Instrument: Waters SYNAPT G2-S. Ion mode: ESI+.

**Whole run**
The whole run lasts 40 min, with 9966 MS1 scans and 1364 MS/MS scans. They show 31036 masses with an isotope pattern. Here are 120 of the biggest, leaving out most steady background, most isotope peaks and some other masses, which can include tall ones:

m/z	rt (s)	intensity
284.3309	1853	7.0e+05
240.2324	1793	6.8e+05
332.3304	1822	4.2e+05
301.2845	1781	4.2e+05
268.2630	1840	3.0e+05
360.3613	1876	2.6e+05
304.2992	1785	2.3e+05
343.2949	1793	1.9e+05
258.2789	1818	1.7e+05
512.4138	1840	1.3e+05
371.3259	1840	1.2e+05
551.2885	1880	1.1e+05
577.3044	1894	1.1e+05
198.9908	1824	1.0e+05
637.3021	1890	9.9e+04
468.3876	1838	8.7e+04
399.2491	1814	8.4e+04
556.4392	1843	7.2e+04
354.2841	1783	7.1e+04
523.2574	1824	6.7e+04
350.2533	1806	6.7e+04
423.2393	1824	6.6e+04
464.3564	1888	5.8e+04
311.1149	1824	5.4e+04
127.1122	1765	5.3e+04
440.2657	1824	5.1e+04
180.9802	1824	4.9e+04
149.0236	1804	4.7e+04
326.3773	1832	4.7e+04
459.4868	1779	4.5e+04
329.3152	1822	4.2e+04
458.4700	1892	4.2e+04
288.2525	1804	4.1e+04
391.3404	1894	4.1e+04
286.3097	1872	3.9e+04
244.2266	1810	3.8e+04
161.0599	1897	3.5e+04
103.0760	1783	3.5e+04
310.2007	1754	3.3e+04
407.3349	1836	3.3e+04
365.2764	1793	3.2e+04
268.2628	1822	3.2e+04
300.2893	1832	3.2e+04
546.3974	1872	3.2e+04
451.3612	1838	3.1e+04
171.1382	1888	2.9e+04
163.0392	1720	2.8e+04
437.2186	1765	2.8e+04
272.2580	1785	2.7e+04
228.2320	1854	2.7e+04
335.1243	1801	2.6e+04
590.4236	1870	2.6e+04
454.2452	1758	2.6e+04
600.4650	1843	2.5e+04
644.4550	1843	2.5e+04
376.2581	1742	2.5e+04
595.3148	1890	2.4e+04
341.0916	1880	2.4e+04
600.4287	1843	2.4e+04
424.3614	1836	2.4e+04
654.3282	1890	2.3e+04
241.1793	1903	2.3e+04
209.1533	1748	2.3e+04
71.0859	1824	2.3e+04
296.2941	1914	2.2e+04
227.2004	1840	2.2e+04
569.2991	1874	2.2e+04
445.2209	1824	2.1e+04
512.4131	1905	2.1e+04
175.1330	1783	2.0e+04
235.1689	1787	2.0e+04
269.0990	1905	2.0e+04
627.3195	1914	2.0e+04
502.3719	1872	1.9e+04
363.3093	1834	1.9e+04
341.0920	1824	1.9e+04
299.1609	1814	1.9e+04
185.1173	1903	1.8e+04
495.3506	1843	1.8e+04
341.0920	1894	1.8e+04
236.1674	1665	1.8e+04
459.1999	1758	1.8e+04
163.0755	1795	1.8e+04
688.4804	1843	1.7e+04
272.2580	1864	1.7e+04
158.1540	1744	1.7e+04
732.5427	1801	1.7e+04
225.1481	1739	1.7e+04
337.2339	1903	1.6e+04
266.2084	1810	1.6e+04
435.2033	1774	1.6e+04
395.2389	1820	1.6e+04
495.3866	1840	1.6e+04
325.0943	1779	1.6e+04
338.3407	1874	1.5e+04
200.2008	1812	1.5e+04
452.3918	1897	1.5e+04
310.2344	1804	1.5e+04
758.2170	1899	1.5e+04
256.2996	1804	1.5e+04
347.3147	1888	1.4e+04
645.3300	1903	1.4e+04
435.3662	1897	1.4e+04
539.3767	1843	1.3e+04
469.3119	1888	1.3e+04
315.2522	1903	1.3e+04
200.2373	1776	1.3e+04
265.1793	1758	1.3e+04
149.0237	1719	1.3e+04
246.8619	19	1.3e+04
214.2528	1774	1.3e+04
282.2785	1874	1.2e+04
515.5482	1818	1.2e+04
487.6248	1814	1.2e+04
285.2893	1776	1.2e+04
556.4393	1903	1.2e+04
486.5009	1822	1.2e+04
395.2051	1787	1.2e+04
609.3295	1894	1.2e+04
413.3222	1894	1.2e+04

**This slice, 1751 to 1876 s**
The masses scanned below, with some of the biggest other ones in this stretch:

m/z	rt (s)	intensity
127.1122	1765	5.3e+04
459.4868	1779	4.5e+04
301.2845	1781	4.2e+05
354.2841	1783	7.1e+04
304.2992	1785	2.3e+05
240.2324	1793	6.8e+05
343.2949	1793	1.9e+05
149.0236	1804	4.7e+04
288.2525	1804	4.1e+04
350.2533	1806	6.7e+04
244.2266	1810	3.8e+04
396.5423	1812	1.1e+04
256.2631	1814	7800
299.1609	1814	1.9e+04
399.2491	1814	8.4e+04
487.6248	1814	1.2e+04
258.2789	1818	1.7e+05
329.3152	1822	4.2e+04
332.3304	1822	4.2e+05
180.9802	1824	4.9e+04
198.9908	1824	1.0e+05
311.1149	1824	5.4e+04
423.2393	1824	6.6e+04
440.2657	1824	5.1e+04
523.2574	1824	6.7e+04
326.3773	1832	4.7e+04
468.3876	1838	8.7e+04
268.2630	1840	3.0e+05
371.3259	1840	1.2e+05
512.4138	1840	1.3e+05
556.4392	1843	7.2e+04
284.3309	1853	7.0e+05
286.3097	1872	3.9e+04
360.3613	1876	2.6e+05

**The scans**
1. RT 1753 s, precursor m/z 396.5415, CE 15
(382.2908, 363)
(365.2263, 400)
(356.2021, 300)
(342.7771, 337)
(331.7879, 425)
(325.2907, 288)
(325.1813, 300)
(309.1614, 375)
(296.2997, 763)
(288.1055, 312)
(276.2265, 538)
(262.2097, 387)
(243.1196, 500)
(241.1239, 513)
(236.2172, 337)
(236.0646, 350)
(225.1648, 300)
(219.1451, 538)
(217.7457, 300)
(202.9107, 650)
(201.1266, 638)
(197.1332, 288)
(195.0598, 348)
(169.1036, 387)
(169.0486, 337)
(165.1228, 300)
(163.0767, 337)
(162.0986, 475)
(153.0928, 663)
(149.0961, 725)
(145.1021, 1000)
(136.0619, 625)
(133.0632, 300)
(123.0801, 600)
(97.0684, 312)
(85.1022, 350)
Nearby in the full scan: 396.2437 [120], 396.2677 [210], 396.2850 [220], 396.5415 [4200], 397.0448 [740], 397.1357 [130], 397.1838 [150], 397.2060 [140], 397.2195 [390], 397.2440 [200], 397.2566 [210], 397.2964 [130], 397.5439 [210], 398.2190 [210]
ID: Fragments with one fitting formula: 85.1022 C6H13+.

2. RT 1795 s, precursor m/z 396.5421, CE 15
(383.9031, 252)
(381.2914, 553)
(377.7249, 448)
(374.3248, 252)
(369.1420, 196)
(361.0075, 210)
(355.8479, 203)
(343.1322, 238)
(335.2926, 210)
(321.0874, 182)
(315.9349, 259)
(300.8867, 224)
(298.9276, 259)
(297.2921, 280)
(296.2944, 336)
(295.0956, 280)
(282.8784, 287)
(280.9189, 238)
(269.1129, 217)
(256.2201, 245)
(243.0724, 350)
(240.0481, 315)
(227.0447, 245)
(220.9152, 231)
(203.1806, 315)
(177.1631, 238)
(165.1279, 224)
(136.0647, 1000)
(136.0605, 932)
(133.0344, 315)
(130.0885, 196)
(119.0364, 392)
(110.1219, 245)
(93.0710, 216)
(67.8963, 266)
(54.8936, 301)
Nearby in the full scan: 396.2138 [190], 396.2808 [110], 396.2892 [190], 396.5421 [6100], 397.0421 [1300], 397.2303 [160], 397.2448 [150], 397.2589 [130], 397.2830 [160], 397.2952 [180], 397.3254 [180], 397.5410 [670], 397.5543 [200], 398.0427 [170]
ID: Fragments with one fitting formula: 93.0710 C7H9+.

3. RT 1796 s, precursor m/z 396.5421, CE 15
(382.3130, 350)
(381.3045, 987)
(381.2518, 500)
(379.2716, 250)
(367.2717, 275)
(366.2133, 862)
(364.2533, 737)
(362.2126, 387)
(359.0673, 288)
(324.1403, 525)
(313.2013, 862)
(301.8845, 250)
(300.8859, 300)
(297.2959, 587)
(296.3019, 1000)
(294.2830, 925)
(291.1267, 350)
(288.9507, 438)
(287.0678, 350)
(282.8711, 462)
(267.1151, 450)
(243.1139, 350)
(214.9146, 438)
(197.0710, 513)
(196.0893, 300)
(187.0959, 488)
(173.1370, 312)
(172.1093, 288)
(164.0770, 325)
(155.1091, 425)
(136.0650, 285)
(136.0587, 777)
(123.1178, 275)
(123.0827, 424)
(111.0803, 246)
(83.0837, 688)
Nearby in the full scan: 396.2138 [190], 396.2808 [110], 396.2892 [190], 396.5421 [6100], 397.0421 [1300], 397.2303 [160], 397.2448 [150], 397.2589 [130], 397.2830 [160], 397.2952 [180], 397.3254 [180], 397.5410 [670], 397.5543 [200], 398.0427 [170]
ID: Fragments with one fitting formula: 123.1178 C9H15+, 83.0837 C6H11+.

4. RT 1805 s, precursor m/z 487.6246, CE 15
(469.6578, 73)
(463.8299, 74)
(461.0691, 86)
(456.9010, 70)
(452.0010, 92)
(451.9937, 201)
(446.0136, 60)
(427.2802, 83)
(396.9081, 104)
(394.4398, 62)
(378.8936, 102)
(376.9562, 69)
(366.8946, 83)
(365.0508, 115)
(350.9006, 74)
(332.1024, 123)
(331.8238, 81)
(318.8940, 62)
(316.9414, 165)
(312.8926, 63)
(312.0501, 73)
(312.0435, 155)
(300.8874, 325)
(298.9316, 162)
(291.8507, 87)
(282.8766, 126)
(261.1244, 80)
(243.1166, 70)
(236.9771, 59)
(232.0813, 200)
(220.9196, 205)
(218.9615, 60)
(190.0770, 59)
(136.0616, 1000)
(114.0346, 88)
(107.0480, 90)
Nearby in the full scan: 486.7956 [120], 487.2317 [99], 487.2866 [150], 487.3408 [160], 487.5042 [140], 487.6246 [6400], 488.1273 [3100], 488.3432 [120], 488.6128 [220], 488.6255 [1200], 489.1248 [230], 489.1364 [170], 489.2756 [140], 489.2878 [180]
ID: Reads as multiply charged ion. This ion alone may not settle the call.

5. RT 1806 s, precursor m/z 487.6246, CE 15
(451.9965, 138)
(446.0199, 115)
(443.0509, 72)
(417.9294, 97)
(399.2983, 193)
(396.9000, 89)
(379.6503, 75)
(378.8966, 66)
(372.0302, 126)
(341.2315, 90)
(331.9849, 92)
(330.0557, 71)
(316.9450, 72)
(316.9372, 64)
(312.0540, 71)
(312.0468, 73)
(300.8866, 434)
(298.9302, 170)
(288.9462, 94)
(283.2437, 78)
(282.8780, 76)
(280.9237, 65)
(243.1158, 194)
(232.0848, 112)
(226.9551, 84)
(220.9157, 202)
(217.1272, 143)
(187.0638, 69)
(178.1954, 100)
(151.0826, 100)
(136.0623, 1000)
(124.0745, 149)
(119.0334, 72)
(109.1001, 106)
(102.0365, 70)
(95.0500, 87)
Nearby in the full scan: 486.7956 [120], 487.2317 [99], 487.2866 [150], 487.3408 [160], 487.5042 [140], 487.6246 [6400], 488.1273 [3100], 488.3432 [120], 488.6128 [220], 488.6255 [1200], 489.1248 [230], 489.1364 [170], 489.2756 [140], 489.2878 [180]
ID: Reads as multiply charged ion. This ion alone may not settle the call.

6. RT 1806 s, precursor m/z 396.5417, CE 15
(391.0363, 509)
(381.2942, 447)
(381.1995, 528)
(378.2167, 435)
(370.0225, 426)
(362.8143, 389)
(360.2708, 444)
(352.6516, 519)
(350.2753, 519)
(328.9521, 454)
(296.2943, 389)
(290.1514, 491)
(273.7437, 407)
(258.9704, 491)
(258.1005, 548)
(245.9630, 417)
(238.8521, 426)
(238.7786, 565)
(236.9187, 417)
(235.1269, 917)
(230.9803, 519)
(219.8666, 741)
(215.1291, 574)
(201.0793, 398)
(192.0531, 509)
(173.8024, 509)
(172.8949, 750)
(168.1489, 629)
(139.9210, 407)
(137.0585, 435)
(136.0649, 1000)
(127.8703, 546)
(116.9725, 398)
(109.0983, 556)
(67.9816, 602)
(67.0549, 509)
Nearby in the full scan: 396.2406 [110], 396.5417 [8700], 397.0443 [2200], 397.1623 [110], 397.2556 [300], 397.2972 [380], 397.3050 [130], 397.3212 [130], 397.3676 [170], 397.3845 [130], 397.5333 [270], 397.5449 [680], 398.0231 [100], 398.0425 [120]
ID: Reads as multiply charged ion. This ion alone may not settle the call.

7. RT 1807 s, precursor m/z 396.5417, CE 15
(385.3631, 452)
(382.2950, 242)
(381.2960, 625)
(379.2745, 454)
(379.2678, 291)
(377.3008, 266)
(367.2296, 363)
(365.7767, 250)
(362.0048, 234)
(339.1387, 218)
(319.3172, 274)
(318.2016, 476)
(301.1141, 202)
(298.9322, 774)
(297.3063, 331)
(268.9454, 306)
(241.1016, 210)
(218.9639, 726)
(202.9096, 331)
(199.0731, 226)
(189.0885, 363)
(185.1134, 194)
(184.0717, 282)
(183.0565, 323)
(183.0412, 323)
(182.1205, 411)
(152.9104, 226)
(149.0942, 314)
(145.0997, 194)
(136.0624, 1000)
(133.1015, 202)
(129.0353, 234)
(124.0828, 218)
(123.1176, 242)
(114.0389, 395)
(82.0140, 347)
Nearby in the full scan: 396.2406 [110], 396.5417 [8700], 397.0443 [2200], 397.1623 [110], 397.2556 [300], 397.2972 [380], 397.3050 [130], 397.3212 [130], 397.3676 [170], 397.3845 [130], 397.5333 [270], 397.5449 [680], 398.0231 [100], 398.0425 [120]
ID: Reads as multiply charged ion. This ion alone may not settle the call.

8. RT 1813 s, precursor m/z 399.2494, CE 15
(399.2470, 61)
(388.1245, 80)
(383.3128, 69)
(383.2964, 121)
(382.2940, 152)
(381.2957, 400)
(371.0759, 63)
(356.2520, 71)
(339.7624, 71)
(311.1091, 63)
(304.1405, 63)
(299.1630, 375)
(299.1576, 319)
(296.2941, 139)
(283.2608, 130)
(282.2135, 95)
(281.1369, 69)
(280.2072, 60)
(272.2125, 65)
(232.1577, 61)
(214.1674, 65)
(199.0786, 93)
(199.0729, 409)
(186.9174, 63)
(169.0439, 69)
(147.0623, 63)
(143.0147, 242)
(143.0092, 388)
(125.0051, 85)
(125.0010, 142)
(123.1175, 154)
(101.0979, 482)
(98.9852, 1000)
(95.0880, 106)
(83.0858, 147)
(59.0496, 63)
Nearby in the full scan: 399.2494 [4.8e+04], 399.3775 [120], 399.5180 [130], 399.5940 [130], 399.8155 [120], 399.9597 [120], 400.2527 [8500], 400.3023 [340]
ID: [M+H]+ of C18H39O7P; best candidate, uncertain: Tri(butoxyethyl)phosphate, CCCCOCCOP(=O)(OCCOCCCC)OCCOCCCC.
Candidates for C18H39O7P [M+H]+, with the chance of each:
  0.62 Tri(butoxyethyl)phosphate, CCCCOCCOP(=O)(OCCOCCCC)OCCOCCCC
  0.38 not listed
Annotated peaks:
  59.0496 = C3H7O+
  83.0858 = C6H11+
  98.9852 = H4O4P+
  123.1175 = C9H15+
  125.0010 = C2H6O4P+
  143.0092 = C2H8O5P+
  299.1576 = C12H28O6P+
  299.1630 = C12H28O6P+
  399.2470 = C18H40O7P+ precursor

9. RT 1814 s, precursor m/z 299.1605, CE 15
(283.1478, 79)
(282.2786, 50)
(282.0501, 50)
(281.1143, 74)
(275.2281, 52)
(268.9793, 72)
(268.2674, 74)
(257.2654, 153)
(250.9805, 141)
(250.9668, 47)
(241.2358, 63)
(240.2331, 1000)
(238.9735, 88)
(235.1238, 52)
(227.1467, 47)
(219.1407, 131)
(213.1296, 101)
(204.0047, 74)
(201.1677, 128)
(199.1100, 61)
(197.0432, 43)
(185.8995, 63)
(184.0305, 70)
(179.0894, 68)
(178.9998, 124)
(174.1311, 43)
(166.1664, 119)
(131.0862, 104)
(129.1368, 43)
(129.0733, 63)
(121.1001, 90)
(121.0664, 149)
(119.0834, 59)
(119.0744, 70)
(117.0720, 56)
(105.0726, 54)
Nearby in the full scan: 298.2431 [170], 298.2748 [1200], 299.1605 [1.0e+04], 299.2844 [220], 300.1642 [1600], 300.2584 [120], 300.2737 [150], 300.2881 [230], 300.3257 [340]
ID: Elutes with scan 8, which has this ion among its fragments, so it may be a piece broken off in the ion source. Without that clue: Ion formula probably C12H28O6P+. May be an in-source fragment. Some main peaks are unassigned, so the spectrum may be mixed.

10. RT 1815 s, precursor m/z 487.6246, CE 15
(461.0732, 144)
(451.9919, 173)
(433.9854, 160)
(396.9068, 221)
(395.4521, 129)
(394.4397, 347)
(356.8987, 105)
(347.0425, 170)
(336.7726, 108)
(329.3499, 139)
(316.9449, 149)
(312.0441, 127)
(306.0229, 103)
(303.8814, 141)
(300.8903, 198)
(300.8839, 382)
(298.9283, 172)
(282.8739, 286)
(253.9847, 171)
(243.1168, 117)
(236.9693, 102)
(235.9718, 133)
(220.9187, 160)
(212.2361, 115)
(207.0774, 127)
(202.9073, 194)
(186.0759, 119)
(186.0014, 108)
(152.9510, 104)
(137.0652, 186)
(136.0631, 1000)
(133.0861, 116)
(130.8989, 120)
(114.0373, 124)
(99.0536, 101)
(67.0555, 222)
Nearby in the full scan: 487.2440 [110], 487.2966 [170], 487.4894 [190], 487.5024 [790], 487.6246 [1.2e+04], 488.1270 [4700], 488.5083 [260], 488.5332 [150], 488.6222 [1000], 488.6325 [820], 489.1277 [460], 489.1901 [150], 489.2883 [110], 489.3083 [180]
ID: Reads as multiply charged ion. This ion alone may not settle the call.

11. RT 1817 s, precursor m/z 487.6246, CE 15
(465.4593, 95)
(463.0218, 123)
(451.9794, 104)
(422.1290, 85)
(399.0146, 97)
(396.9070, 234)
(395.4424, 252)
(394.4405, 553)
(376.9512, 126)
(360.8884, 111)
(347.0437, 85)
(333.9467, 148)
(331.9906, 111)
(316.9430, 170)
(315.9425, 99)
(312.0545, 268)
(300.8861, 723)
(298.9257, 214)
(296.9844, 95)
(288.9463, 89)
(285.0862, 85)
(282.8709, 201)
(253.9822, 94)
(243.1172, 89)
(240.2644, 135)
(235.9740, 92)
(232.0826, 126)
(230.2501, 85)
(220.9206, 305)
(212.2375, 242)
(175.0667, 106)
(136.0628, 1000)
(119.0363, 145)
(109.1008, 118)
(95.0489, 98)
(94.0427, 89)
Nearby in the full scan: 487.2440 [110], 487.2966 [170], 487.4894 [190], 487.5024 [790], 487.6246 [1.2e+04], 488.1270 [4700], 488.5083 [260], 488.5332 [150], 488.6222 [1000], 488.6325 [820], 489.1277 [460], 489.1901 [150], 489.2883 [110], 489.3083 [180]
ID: Reads as multiply charged ion. This ion alone may not settle the call.

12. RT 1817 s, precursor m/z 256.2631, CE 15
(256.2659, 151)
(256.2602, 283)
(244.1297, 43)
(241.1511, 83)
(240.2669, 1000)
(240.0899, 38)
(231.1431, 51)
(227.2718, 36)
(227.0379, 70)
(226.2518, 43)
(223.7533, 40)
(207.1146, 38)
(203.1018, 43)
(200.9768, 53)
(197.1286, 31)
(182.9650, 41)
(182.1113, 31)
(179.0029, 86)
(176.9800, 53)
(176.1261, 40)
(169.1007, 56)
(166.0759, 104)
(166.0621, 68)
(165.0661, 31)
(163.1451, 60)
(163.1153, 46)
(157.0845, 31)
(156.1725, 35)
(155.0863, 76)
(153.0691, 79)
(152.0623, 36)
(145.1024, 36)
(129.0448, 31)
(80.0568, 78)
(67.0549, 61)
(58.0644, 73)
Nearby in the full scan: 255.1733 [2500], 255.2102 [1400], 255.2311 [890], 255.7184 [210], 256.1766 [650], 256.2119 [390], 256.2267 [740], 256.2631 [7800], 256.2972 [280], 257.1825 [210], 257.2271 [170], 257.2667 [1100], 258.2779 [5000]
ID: Ion formula probably C16H34NO+.

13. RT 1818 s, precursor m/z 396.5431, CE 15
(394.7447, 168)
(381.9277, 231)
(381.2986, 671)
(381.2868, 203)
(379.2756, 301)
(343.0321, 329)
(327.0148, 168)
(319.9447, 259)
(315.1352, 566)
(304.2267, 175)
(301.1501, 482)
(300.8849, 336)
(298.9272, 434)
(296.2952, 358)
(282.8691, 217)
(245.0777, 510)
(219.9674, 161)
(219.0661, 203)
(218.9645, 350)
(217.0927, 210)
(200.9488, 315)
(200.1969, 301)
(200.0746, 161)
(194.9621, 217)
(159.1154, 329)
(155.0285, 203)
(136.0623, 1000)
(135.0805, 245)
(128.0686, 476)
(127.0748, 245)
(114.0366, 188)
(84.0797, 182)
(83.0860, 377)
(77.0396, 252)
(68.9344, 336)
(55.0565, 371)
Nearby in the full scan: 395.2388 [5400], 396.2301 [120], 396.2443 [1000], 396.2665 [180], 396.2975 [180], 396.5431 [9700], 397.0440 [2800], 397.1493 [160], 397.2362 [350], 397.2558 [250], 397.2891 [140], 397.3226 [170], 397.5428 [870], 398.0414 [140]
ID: Reads as multiply charged ion. This ion alone may not settle the call.

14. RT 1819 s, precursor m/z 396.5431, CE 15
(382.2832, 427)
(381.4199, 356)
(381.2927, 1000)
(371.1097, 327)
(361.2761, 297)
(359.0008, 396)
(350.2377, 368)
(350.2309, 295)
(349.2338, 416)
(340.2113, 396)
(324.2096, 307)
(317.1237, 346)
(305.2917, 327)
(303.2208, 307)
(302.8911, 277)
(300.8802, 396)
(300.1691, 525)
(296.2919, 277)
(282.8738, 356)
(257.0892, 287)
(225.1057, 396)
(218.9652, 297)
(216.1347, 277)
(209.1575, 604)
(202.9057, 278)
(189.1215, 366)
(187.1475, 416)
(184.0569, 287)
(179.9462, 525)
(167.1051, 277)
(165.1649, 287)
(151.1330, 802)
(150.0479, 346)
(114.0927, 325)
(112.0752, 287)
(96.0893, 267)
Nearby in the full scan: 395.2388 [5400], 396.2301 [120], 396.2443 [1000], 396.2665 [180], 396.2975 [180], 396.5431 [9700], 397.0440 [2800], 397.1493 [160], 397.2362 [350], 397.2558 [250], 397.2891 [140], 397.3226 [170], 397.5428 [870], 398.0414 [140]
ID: Reads as multiply charged ion. This ion alone may not settle the call.

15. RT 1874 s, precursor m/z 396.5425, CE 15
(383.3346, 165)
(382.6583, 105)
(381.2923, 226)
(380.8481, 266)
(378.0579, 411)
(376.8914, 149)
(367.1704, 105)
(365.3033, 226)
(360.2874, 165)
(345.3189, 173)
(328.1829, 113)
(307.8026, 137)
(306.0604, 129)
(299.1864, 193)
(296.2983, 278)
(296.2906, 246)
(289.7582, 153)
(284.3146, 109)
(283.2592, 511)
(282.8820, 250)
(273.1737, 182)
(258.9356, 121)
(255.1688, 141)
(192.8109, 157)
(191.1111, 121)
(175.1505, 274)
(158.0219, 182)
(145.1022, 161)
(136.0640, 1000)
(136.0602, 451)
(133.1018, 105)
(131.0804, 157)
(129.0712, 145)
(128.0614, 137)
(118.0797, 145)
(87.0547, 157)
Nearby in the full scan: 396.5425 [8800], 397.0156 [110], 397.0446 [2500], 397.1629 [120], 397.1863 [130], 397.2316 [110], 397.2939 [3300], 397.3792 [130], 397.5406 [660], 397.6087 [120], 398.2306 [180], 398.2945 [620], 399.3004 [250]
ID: Fragments with one fitting formula: 87.0547 C3H7N2O+.

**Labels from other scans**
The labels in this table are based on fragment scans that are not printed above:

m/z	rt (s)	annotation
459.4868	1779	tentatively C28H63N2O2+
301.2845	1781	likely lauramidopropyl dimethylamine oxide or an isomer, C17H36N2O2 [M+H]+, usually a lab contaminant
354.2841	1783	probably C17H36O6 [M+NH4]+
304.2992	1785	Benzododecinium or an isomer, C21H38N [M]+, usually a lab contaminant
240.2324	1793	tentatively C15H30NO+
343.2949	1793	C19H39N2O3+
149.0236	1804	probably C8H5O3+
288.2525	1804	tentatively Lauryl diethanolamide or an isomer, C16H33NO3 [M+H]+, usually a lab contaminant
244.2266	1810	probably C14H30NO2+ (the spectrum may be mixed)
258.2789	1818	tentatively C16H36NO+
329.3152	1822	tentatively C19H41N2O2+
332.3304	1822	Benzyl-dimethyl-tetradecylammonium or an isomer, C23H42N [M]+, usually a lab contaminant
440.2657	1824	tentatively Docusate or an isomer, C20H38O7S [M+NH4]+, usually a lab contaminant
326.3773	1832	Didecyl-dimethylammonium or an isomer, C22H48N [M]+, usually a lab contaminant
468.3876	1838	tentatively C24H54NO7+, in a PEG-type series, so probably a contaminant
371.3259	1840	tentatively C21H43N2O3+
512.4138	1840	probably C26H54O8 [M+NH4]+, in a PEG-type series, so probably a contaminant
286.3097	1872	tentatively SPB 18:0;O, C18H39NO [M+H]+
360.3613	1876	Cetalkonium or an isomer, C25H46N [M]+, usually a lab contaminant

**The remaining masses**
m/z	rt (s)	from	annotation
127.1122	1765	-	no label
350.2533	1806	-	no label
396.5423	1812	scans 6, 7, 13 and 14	probably a multiply charged ion
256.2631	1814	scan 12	tentatively C16H34NO+
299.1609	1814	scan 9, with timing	C12H28O6P+, probably an in-source fragment of the molecule that gives 399.2491 (tentatively Tri(butoxyethyl)phosphate), usually a lab contaminant
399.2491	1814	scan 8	tentatively Tri(butoxyethyl)phosphate, C18H39O7P [M+H]+, usually a lab contaminant
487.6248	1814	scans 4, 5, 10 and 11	probably a multiply charged ion
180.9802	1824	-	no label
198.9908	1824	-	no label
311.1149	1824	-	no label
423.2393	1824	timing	probably [M+H]+ of the molecule that gives 440.2657 (tentatively Docusate or an isomer), usually a lab contaminant
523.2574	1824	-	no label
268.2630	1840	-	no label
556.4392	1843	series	likely an ethoxylated polymer, one of a series with steps of C2H4O
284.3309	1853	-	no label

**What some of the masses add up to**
- At 1814 s, 2 masses probably come from one molecule, tentatively Tri(butoxyethyl)phosphate (C18H39O7P), usually a lab contaminant: 399.2491 [M+H]+ and 299.1609 fragment.
- At 1824 s, 2 masses probably come from one molecule, tentatively Docusate or an isomer (C20H38O7S), usually a lab contaminant: 440.2657 [M+NH4]+ and 423.2393 [M+H]+.